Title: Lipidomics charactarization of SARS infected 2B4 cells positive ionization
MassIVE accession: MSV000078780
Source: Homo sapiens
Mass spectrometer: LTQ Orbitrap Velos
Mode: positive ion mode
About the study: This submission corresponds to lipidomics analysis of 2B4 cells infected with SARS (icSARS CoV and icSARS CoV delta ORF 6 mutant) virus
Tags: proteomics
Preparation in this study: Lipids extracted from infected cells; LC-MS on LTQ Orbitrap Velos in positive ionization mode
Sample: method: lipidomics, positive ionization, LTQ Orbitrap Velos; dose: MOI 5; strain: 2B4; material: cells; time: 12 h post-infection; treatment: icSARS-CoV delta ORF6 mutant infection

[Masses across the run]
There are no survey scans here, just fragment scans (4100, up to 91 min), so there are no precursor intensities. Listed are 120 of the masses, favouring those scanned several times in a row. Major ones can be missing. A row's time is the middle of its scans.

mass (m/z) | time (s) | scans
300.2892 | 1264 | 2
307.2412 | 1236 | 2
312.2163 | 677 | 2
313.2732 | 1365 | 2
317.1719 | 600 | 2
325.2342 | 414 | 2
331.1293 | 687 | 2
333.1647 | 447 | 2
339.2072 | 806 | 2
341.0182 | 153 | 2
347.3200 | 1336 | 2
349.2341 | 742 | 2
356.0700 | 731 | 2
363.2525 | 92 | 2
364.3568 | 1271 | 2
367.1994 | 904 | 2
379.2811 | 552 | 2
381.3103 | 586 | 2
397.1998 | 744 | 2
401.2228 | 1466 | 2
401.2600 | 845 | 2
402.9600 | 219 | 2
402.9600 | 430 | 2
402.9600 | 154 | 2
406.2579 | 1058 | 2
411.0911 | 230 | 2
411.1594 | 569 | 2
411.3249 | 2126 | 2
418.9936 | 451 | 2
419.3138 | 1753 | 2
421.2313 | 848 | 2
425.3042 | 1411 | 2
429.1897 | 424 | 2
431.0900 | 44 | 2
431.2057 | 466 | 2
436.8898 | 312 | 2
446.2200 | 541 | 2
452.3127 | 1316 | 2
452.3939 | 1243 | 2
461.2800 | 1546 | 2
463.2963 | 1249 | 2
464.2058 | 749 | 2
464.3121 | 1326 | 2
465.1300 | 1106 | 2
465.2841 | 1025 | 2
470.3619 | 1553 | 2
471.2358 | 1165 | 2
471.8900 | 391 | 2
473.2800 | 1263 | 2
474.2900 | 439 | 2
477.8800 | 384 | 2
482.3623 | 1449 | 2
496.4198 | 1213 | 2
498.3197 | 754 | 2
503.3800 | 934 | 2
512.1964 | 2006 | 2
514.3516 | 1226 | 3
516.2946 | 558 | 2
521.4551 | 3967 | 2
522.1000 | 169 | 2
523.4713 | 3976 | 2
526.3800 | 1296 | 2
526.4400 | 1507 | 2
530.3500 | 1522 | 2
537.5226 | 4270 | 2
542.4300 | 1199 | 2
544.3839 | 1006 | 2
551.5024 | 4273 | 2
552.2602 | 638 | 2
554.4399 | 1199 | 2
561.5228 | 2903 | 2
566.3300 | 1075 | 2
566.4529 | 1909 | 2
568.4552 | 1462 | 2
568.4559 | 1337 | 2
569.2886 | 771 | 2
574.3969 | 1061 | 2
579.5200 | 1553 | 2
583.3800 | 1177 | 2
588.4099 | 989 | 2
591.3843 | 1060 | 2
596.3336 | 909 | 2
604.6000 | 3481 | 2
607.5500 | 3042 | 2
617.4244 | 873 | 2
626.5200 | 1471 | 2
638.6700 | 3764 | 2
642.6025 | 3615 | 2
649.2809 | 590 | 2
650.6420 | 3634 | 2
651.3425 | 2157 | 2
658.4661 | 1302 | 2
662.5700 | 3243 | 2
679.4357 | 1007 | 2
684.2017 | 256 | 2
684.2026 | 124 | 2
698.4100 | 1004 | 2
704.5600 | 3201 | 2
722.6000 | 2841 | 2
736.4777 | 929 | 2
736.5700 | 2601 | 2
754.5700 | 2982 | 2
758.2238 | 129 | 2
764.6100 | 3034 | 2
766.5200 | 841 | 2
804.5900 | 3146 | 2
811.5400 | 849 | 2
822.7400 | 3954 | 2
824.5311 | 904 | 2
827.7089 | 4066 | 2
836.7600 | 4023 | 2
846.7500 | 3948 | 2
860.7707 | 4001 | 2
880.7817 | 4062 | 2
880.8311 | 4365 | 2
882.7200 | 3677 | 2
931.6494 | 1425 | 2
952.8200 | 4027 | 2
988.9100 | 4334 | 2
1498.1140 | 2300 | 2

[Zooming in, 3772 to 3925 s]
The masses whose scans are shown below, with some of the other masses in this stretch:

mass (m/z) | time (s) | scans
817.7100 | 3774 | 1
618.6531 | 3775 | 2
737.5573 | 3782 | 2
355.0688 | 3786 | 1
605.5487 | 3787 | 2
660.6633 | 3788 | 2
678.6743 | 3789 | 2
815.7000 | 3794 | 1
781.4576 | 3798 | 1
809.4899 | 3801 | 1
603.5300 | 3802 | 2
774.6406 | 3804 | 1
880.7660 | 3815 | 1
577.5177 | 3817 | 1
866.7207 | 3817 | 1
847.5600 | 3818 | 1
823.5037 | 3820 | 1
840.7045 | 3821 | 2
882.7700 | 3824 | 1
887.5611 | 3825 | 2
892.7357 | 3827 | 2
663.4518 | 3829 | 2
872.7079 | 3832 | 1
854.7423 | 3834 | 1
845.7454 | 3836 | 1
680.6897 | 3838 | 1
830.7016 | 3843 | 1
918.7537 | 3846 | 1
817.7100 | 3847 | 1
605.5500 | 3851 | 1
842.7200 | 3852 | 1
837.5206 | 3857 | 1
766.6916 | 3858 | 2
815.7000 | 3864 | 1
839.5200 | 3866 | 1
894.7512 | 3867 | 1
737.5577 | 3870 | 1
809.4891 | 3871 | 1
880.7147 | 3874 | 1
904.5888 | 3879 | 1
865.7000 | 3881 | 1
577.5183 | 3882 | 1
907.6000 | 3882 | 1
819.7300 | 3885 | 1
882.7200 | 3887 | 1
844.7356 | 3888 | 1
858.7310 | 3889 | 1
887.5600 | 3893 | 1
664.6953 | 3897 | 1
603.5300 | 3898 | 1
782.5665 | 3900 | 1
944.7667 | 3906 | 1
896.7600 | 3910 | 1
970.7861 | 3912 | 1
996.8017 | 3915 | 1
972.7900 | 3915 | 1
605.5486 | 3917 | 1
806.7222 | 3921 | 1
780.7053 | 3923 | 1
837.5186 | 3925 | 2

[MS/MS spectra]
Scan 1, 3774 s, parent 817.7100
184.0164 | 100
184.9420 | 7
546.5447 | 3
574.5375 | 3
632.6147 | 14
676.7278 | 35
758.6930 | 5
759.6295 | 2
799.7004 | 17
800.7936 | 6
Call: A weak lead: PE-Cer 45:0;O2, C47H97N2O6P, [M+H]+. This scan alone may not settle the call.
Annotated peaks: 799.7004: C47H96N2O5P+ (H2O lost); 184.0164: C7H7NO3P+

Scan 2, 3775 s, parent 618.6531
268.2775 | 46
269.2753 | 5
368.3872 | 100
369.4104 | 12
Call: Best ion formula, uncertain: C42H84NO+.
Annotated peaks: 369.4104: C25H53O+; 368.3872: C24H50NO+

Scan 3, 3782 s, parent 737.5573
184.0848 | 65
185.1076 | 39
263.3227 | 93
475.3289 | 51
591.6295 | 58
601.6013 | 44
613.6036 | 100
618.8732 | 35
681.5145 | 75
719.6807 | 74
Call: Best ion formula, uncertain: C42H78N2O6P+. This scan alone may not settle the call.

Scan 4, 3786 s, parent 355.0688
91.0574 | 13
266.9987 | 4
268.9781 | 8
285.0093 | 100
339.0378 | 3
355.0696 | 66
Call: Likely siloxane background ion.

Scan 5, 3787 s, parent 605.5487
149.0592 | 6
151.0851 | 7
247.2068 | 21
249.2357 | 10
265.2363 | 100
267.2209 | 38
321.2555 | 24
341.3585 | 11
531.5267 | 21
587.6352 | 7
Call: Ion formula C39H73O4+; adduct and structure open. This scan alone may not settle the call.

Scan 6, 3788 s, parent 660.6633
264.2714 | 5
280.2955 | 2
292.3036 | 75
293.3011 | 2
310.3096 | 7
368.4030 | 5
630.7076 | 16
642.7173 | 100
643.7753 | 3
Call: Best ion formula, uncertain: C44H86NO2+. Much of the strong signal is not assigned to this ion.

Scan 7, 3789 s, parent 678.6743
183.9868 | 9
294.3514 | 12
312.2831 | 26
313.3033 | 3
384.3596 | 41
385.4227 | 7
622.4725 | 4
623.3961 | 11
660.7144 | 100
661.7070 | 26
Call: Best ion formula, uncertain: C44H88NO3+. This scan alone may not settle the call.

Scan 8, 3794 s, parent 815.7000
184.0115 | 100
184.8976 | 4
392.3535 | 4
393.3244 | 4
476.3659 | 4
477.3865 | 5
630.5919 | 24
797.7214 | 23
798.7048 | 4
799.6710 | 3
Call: Best ion formula, uncertain: C47H96N2O6P+. This scan alone may not settle the call.

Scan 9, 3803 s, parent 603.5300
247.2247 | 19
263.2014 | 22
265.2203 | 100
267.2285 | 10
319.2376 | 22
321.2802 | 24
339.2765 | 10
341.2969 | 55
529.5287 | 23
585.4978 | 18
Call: Best ion formula, uncertain: C39H71O4+. This scan alone may not settle the call. Much of the strong signal is not assigned to this ion.

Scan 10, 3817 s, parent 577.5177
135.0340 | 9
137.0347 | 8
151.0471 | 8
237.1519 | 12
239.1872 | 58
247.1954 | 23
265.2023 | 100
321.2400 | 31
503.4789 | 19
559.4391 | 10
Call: Best ion formula, uncertain: C37H69O4+. This scan alone may not settle the call.

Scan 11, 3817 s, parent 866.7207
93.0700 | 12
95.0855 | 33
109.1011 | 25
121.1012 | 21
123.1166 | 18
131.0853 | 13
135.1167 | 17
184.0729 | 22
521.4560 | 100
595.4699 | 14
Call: [M+NH4]+ of TG 52:7, C55H92O6 (rule-based lipid annotation).
Annotated peaks: 595.4699: C39H63O4+; 521.4560: C33H61O4+; 135.1167: C10H15+; 131.0853: C10H11+; 123.1166: C9H15+; 121.1012: C9H13+; 109.1011: C8H13+; 95.0855: C7H11+; 93.0700: C7H9+

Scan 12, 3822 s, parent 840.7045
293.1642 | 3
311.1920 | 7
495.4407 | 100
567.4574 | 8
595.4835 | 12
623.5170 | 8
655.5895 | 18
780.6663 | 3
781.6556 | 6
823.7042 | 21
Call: Best ion formula, uncertain: C53H94NO6+. This scan alone may not settle the call.
Annotated peaks: 823.7042: C53H93NO5+•; 495.4407: C31H59O4+

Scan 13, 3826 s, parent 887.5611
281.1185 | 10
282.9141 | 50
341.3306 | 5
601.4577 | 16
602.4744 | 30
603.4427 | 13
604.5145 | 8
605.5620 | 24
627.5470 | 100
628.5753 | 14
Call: Likely formula C45H85O13P ([M+Na]+, ion C45H85NaO13P+). Class: Glycerophospholipids. This scan alone may not settle the call.
Annotated peaks: 603.4427: C31H64NaO9+; 281.1185: C18H17O3+

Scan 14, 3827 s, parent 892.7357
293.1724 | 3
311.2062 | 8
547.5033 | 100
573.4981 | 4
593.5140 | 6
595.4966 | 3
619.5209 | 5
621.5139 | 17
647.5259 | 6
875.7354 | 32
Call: Ion formula C57H98NO6+; adduct and structure open. This scan alone may not settle the call.

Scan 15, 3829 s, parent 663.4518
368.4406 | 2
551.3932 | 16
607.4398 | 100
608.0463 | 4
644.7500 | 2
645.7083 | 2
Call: Best ion formula, uncertain: C42H64O4P+. This scan alone may not settle the call.

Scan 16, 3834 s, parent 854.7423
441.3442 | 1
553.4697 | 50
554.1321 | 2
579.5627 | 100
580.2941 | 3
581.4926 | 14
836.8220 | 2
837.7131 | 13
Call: Ion formula C51H100NO8+; adduct and structure open. This scan alone may not settle the call.

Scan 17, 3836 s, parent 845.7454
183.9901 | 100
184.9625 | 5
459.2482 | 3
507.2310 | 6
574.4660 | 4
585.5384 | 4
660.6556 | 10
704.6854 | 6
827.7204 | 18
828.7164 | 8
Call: Best ion formula, uncertain: C49H102N2O6P+. Much of the strong signal is not assigned to this ion.

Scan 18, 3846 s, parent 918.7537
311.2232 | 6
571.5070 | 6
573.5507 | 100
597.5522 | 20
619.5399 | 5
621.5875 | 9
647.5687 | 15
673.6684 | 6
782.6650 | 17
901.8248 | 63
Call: Best ion formula, uncertain: C59H100NO6+.

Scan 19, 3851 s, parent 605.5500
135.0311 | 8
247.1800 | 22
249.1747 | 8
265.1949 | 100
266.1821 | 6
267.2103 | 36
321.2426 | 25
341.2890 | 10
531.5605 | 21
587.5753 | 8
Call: Likely formula C39H74O5 ([M+H-H2O]+, ion C39H73O4+). Class: Glycerolipids. This scan alone may not settle the call.
Annotated peaks: 321.2426: C20H33O3+; 267.2103: C20H27+; 265.1949: C20H25+

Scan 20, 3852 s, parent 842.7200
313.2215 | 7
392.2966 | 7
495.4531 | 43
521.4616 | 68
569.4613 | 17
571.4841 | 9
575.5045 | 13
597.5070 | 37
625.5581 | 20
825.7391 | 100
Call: Ion formula C53H96NO6+; adduct and structure open.

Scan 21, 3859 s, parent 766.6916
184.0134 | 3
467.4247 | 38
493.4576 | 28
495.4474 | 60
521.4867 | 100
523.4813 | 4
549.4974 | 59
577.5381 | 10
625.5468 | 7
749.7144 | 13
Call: Ion formula C47H92NO6+; adduct and structure open. This scan alone may not settle the call. Much of the strong signal is not assigned to this ion.

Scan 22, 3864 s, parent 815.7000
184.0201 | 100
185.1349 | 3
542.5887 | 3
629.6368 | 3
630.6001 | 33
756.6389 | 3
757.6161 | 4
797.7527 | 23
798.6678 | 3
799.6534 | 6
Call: Best ion formula, uncertain: C47H96N2O6P+. This scan alone may not settle the call.

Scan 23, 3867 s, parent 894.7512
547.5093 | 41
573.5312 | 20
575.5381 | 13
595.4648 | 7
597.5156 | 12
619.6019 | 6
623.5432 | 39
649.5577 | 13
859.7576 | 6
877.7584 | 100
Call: Best ion formula, uncertain: C57H100NO6+.

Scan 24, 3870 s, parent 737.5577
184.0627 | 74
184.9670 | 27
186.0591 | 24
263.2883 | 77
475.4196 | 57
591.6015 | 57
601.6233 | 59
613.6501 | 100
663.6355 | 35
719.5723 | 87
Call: Best ion formula, uncertain: C42H78N2O6P+. This scan alone may not settle the call.

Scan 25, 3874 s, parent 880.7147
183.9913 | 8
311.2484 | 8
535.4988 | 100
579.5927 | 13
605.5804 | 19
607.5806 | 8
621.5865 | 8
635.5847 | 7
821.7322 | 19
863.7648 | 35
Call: Likely the lipid PC O-44:4 (C52H98NO7P, [M+H]+). This scan alone may not settle the call.
Annotated peaks: 607.5806: C43H75O+

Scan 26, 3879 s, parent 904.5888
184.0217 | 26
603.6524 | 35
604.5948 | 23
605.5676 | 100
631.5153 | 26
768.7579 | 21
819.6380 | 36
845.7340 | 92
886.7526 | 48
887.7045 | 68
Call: Best ion formula, uncertain: C47H87NO13P+.

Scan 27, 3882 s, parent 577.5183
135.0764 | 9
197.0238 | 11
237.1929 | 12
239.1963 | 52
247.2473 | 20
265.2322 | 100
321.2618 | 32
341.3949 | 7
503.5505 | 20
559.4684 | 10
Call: Best ion formula, uncertain: C37H69O4+. This scan alone may not settle the call. Much of the strong signal is not assigned to this ion.

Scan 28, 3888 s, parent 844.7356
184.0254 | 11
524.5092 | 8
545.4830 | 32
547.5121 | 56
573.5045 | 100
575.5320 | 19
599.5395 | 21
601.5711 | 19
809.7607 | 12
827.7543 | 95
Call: Best ion formula, uncertain: C53H98NO6+.

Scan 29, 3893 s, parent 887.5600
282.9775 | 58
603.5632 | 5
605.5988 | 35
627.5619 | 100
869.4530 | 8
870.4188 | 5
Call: A weak lead: PI 38:4, C47H83O13P, [M+H]+. This scan alone may not settle the call.
Annotated peaks: 605.5988: C44H77+

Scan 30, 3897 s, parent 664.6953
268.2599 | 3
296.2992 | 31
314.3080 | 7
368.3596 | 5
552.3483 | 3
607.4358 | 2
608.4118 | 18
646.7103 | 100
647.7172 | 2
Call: Ion formula C44H90NO2+; adduct and structure open. This scan alone may not settle the call. Much of the strong signal is not assigned to this ion.

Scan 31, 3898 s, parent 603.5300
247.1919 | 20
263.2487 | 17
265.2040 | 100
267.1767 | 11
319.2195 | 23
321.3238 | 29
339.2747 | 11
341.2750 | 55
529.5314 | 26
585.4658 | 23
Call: Best ion formula, uncertain: C39H71O4+. This scan alone may not settle the call. Much of the strong signal is not assigned to this ion.

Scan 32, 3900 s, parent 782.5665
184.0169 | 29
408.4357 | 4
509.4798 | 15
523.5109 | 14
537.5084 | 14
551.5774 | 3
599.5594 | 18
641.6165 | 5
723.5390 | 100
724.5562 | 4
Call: Best ion formula, uncertain: C44H81NO8P+.

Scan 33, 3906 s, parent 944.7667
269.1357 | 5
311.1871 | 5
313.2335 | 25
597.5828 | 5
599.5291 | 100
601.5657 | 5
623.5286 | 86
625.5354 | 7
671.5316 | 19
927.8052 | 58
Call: Best ion formula, uncertain: C61H102NO6+. This scan alone may not settle the call.
Annotated peaks: 623.5286: C41H69NO3+•; 599.5291: C39H69NO3+•; 597.5828: C38H77O4+

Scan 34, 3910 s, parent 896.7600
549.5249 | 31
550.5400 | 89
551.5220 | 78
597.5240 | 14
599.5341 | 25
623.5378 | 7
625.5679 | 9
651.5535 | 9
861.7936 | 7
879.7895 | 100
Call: Best ion formula, uncertain: C57H100NO6+. The selected precursor is its M+2 isotope peak.

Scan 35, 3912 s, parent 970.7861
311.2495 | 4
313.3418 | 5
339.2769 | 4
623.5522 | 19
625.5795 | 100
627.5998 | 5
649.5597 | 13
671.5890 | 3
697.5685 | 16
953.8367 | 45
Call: Ion formula C63H104NO6+; adduct and structure open. Class: Glycerolipids. This scan alone may not settle the call.
Annotated peaks: 649.5597: C47H71N+•; 625.5795: C42H75NO2+•; 623.5522: C46H71+

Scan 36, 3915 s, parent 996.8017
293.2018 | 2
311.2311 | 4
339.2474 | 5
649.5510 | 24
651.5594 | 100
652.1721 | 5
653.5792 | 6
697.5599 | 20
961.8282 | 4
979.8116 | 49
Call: Best ion formula, uncertain: C65H106NO6+. This scan alone may not settle the call.
Annotated peaks: 697.5599: C44H75NO5+•; 651.5594: C43H73NO3+•

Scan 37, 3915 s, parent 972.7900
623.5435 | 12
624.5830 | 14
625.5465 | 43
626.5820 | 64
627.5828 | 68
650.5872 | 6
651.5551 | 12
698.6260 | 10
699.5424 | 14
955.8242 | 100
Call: Ion formula C63H104NO6+; adduct and structure open. Class: Glycerolipids. The selected precursor is its M+2 isotope peak.

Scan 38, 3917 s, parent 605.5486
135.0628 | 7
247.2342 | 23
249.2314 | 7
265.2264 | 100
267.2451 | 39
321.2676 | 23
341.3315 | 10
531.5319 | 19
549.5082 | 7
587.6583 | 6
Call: Best ion formula, uncertain: C39H73O4+. This scan alone may not settle the call.

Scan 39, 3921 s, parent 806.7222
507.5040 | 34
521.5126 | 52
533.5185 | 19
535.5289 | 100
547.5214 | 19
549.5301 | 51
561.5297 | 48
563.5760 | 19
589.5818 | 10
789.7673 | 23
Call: Ion formula C50H96NO6+; adduct and structure open. This scan alone may not settle the call.

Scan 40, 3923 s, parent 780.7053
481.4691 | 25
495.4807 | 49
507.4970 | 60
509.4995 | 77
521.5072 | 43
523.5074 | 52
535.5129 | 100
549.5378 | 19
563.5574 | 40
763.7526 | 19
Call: Ion formula C48H94NO6+; adduct and structure open. This scan alone may not settle the call.

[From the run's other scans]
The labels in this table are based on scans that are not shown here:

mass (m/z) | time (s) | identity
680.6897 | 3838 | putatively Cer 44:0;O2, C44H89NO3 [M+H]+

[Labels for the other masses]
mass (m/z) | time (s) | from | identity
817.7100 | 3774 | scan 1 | tentatively PE-Cer 45:0;O2, C47H97N2O6P [M+H]+
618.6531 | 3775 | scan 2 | tentatively C42H84NO+
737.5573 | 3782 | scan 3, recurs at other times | tentatively C42H78N2O6P+ (perhaps background, or a peak's tail)
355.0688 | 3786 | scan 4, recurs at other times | probably a siloxane background ion (perhaps background, or a peak's tail)
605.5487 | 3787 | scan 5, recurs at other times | probably C39H73O4+ (perhaps background, or a peak's tail)
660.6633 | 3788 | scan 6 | tentatively C44H86NO2+ (the spectrum may be mixed)
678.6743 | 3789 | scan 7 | tentatively C44H88NO3+
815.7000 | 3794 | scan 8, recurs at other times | tentatively C47H96N2O6P+ (perhaps background, or a peak's tail)
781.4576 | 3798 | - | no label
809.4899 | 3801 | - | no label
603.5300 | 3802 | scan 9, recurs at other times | tentatively C39H71O4+ (the spectrum may be mixed) (perhaps background, or a peak's tail)
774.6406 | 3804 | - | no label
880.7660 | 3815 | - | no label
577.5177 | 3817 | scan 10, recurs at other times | tentatively C37H69O4+ (perhaps background, or a peak's tail)
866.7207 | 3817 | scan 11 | TG 52:7, C55H92O6 [M+NH4]+
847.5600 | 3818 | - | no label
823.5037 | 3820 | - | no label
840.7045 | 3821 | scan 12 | tentatively C53H94NO6+
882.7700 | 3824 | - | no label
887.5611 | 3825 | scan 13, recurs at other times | probably C45H85O13P [M+Na]+ (perhaps background, or a peak's tail)
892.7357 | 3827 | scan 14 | probably C57H98NO6+
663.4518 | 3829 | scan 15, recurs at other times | tentatively C42H64O4P+ (perhaps background, or a peak's tail)
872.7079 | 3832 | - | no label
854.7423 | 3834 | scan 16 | probably C51H100NO8+
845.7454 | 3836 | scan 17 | tentatively C49H102N2O6P+ (the spectrum may be mixed)
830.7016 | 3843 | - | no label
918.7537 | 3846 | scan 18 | tentatively C59H100NO6+
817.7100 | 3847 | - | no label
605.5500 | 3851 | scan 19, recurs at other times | probably C39H74O5 [M+H-H2O]+ (perhaps background, or a peak's tail)
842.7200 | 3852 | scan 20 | probably C53H96NO6+
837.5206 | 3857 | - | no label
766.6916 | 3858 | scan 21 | probably C47H92NO6+ (the spectrum may be mixed)
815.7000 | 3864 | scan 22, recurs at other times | tentatively C47H96N2O6P+ (perhaps background, or a peak's tail)
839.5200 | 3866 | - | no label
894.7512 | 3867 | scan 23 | tentatively C57H100NO6+
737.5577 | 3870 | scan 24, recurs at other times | tentatively C42H78N2O6P+ (perhaps background, or a peak's tail)
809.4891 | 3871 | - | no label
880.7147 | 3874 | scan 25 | likely PC O-44:4, C52H98NO7P [M+H]+
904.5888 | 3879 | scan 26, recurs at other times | tentatively C47H87NO13P+ (perhaps background, or a peak's tail)
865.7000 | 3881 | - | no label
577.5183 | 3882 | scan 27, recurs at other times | tentatively C37H69O4+ (the spectrum may be mixed) (perhaps background, or a peak's tail)
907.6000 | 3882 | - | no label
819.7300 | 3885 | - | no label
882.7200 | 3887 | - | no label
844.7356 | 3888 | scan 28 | tentatively C53H98NO6+
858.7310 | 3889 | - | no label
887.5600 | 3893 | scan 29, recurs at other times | tentatively PI 38:4, C47H83O13P [M+H]+ (perhaps background, or a peak's tail)
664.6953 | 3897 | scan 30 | probably C44H90NO2+ (the spectrum may be mixed)
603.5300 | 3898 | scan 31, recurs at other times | tentatively C39H71O4+ (the spectrum may be mixed) (perhaps background, or a peak's tail)
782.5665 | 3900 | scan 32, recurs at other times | tentatively C44H81NO8P+ (perhaps background, or a peak's tail)
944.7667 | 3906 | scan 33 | tentatively C61H102NO6+
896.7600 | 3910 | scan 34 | perhaps an isotope peak of C57H100NO6+
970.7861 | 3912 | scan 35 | probably C63H104NO6+
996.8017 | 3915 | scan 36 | tentatively C65H106NO6+
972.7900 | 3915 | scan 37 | perhaps an isotope peak of C63H104NO6+
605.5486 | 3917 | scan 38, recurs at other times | tentatively C39H73O4+ (perhaps background, or a peak's tail)
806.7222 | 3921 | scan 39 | probably C50H96NO6+
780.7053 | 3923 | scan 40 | probably C48H94NO6+
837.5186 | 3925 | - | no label